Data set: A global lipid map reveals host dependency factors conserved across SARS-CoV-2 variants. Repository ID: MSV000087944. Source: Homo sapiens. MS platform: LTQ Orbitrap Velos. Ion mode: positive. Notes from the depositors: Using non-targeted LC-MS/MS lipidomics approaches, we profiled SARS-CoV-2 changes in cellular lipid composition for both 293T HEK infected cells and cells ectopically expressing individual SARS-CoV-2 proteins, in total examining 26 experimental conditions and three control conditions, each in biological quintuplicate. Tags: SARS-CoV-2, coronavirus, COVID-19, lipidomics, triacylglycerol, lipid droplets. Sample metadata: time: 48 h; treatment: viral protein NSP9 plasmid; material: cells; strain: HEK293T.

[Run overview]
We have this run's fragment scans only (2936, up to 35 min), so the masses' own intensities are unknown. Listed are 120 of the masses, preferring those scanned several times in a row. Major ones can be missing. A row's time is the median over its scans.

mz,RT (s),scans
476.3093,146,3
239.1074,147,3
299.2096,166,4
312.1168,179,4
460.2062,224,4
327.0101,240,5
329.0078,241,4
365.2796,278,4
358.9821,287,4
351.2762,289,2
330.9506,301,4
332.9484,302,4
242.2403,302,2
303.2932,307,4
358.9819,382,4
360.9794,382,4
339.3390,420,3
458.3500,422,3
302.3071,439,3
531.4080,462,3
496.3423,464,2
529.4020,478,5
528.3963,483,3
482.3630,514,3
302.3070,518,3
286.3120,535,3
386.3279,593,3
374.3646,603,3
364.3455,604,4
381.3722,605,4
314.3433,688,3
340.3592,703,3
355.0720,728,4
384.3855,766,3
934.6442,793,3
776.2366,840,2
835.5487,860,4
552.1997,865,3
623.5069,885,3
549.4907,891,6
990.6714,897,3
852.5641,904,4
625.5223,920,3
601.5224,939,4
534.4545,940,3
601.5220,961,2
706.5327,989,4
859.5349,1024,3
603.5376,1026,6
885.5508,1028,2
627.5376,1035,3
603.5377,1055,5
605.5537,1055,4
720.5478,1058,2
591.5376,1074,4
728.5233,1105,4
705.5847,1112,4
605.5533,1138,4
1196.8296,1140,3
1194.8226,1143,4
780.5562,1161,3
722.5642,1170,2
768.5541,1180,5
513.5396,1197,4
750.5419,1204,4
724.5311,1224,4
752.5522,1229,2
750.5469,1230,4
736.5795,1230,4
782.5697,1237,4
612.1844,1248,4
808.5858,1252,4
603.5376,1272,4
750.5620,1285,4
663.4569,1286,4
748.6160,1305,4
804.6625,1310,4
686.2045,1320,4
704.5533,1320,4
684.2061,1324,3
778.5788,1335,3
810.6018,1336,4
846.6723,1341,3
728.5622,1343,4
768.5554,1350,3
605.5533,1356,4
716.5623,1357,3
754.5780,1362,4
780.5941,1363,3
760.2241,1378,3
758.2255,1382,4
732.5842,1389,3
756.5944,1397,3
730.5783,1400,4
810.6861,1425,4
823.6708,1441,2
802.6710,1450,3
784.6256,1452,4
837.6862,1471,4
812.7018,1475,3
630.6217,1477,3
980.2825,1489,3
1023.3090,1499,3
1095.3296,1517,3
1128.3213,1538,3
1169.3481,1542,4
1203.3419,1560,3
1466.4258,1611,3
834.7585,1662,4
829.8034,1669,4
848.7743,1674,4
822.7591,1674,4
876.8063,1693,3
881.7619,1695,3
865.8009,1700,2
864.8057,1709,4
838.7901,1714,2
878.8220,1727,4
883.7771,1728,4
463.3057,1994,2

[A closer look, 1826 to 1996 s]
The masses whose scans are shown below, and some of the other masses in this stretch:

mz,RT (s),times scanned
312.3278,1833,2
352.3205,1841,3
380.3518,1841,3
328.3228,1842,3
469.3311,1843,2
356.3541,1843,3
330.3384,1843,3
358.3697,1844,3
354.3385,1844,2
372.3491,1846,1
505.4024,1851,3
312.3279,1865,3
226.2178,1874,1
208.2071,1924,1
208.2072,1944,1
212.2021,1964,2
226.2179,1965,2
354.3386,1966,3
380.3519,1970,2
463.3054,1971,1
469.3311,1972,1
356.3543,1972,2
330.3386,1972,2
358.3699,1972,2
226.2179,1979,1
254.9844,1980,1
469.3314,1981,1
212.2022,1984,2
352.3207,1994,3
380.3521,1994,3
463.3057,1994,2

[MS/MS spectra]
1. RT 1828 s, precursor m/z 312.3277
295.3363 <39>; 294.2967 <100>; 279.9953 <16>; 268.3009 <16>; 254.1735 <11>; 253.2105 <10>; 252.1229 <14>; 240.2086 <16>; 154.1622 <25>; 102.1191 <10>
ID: Tentative composition C20H42NO+. Much of the strong signal is not assigned to this ion.

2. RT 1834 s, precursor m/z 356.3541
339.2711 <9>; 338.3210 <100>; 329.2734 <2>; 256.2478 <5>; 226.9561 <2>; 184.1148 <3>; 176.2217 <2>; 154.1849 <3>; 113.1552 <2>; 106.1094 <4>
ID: Ion formula C22H46NO2+; adduct and structure open.

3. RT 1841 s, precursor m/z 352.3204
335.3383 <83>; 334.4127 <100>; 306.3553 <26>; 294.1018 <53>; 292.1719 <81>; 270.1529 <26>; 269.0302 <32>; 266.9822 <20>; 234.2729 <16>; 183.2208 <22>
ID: Tentative composition C20H43NNaO2+. This ion alone may not settle the call. Much of the strong signal is not assigned to this ion.

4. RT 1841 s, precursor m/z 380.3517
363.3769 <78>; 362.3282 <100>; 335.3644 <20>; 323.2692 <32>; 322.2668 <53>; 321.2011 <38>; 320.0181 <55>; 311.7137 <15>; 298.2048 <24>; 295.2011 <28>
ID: Tentative composition C22H47NNaO2+. This ion alone may not settle the call. Much of the strong signal is not assigned to this ion.

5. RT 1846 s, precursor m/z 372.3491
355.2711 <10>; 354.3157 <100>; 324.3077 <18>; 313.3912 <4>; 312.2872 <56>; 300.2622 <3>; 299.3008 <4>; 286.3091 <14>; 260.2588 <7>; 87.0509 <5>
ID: Ion formula C22H46NO3+; adduct and structure open. Estimated probability 0.96.

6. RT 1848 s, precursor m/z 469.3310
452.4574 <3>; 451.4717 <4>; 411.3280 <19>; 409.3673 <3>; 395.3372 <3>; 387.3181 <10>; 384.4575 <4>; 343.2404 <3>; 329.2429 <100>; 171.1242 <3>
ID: Tentative composition C28H46NaO4+. A better scan would help confirm this.

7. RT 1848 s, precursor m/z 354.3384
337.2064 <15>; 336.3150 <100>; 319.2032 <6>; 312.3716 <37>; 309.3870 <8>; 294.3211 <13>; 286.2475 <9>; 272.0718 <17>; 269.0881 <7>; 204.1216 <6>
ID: Tentative composition C22H44NO2+. Much of the strong signal is not assigned to this ion.

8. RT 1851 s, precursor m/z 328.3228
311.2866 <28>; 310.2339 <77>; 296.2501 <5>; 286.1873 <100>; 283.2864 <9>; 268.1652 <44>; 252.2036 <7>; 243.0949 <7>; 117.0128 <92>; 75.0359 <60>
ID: Tentative composition C20H42NO2+. Much of the strong signal is not assigned to this ion.

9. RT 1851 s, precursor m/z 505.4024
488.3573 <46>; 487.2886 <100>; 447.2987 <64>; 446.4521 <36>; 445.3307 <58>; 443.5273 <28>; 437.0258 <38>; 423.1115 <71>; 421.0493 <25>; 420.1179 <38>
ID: Tentative composition C30H53N2O4+. A better scan would help confirm this. Much of the strong signal is not assigned to this ion.

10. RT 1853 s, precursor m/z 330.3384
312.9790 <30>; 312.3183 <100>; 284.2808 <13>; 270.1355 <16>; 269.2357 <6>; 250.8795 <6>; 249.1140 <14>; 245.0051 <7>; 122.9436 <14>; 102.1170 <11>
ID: Ion formula C20H44NO2+; adduct and structure open. Much of the strong signal is not assigned to this ion.

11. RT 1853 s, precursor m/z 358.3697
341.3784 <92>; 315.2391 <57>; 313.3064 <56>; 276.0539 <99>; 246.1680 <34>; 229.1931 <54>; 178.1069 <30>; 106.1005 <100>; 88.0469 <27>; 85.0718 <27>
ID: Tentative composition C22H48NO2+.

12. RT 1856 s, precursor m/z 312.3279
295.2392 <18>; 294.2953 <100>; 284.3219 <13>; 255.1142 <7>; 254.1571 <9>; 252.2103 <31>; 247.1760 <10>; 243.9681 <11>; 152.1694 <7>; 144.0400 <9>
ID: Tentative composition C20H42NO+. A better scan would help confirm this. Much of the strong signal is not assigned to this ion.

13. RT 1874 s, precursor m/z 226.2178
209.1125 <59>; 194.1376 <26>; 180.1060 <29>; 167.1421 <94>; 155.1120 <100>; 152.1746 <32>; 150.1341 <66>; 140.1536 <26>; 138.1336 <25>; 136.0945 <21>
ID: Tentative composition C14H28NO+. A better scan would help confirm this. Much of the strong signal is not assigned to this ion.

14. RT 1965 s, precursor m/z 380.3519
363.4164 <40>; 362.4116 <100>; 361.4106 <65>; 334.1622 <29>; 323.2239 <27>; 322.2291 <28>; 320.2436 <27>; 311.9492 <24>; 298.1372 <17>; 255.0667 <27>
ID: Tentative composition C22H47NNaO2+. This ion alone may not settle the call. Much of the strong signal is not assigned to this ion.

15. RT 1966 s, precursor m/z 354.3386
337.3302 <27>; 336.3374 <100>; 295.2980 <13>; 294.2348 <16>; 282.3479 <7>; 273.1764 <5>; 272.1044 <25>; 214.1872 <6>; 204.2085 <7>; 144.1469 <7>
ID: Tentative composition C22H44NO2+. A better scan would help confirm this. Much of the strong signal is not assigned to this ion.

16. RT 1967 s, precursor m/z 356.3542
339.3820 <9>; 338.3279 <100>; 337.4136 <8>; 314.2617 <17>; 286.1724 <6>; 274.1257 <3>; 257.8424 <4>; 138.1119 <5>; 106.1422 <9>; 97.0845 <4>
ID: Ion formula C22H46NO2+; adduct and structure open. Much of the strong signal is not assigned to this ion.

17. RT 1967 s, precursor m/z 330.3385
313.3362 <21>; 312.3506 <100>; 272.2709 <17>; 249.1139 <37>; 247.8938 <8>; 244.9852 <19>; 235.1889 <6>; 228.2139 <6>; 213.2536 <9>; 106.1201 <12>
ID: Tentative composition C20H44NO2+. Much of the strong signal is not assigned to this ion.

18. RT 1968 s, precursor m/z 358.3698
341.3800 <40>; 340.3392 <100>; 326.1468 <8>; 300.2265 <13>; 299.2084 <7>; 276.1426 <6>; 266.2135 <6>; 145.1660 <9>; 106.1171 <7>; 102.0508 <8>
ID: Tentative composition C22H48NO2+.

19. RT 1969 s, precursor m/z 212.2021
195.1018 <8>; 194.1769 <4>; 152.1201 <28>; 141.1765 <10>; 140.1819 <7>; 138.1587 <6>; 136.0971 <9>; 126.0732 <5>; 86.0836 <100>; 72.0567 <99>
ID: Tentative composition C13H26NO+. Estimated probability 0.76.

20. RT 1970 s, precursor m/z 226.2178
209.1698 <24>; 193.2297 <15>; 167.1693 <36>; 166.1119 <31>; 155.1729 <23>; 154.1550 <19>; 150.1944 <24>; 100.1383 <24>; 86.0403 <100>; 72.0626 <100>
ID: Tentative composition C14H28NO+. A better scan would help confirm this. Much of the strong signal is not assigned to this ion.

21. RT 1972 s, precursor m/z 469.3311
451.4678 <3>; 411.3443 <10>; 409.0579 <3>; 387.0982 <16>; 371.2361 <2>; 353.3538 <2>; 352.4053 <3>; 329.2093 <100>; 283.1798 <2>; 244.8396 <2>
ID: Tentative composition C28H46NaO4+. A better scan would help confirm this.

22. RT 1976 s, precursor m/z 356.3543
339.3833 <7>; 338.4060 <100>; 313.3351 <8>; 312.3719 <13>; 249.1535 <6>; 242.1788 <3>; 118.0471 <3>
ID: Ion formula C22H46NO2+; adduct and structure open. A better scan would help confirm this. Much of the strong signal is not assigned to this ion.

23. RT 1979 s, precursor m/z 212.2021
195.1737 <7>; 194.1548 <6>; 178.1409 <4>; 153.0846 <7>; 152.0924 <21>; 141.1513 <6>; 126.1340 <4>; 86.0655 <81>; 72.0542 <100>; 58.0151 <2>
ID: Tentative composition C13H26NO+. A better scan would help confirm this. Much of the strong signal is not assigned to this ion.

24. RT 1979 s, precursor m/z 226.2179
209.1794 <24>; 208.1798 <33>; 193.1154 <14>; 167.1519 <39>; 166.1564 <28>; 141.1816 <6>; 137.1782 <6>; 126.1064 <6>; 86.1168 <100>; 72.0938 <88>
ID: Tentative composition C14H28NO+. A better scan would help confirm this. Much of the strong signal is not assigned to this ion.

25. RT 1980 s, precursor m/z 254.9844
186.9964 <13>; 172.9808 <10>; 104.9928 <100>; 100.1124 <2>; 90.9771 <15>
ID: Likely salt cluster ion: C5H7O6Na4+. Estimated probability 0.97.

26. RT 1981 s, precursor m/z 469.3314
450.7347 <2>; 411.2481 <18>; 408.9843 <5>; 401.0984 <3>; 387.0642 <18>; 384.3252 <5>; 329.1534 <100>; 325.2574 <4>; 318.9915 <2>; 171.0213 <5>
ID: Tentative composition C28H46NaO4+. A better scan would help confirm this. Much of the strong signal is not assigned to this ion.

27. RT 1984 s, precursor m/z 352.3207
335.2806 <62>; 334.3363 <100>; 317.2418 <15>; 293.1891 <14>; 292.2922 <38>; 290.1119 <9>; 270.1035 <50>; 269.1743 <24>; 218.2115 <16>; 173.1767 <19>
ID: Tentative composition C20H43NNaO2+. This ion alone may not settle the call. Much of the strong signal is not assigned to this ion.

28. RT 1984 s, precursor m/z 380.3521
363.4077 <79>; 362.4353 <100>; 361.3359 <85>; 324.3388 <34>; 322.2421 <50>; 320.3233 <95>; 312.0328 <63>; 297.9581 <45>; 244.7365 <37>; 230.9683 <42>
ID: Tentative composition C22H47NNaO2+. This ion alone may not settle the call. Much of the strong signal is not assigned to this ion.

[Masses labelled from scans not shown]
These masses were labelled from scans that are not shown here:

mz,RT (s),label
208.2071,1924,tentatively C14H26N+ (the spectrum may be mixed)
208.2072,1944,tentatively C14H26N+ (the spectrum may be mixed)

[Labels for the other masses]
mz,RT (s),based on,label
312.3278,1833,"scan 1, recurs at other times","tentatively C20H42NO+ (the spectrum may be mixed) (perhaps background, or a peak's tail)"
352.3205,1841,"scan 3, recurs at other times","tentatively C20H43NNaO2+ (the spectrum may be mixed) (perhaps background, or a peak's tail)"
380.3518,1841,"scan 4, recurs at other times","tentatively C22H47NNaO2+ (the spectrum may be mixed) (perhaps background, or a peak's tail)"
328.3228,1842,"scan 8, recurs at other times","tentatively C20H42NO2+ (the spectrum may be mixed) (perhaps background, or a peak's tail)"
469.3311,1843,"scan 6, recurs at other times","tentatively C28H46NaO4+ (perhaps background, or a peak's tail)"
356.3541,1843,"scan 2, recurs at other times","probably C22H46NO2+ (perhaps background, or a peak's tail)"
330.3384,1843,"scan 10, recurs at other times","probably C20H44NO2+ (the spectrum may be mixed) (perhaps background, or a peak's tail)"
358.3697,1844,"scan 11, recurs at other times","tentatively C22H48NO2+ (perhaps background, or a peak's tail)"
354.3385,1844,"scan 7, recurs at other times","tentatively C22H44NO2+ (the spectrum may be mixed) (perhaps background, or a peak's tail)"
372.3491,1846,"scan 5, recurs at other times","C22H46NO3+ (perhaps background, or a peak's tail)"
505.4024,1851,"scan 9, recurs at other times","tentatively C30H53N2O4+ (the spectrum may be mixed) (perhaps background, or a peak's tail)"
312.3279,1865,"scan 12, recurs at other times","tentatively C20H42NO+ (the spectrum may be mixed) (perhaps background, or a peak's tail)"
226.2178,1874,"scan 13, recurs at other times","tentatively C14H28NO+ (the spectrum may be mixed) (perhaps background, or a peak's tail)"
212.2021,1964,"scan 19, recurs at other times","tentatively C13H26NO+ (perhaps background, or a peak's tail)"
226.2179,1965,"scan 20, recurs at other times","tentatively C14H28NO+ (the spectrum may be mixed) (perhaps background, or a peak's tail)"
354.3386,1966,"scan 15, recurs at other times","tentatively C22H44NO2+ (the spectrum may be mixed) (perhaps background, or a peak's tail)"
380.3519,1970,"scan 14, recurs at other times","tentatively C22H47NNaO2+ (the spectrum may be mixed) (perhaps background, or a peak's tail)"
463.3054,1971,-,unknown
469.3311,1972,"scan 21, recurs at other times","tentatively C28H46NaO4+ (perhaps background, or a peak's tail)"
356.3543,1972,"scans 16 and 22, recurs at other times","probably C22H46NO2+ (the spectrum may be mixed) (perhaps background, or a peak's tail)"
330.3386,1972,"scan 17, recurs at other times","tentatively C20H44NO2+ (the spectrum may be mixed) (perhaps background, or a peak's tail)"
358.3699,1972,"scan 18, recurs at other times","tentatively C22H48NO2+ (perhaps background, or a peak's tail)"
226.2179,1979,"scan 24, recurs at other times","tentatively C14H28NO+ (the spectrum may be mixed) (perhaps background, or a peak's tail)"
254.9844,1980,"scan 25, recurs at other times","probably a salt cluster ion (perhaps background, or a peak's tail)"
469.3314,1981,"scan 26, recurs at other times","tentatively C28H46NaO4+ (the spectrum may be mixed) (perhaps background, or a peak's tail)"
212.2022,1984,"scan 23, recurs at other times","tentatively C13H26NO+ (the spectrum may be mixed) (perhaps background, or a peak's tail)"
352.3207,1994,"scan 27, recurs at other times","tentatively C20H43NNaO2+ (the spectrum may be mixed) (perhaps background, or a peak's tail)"
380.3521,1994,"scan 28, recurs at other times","tentatively C22H47NNaO2+ (the spectrum may be mixed) (perhaps background, or a peak's tail)"
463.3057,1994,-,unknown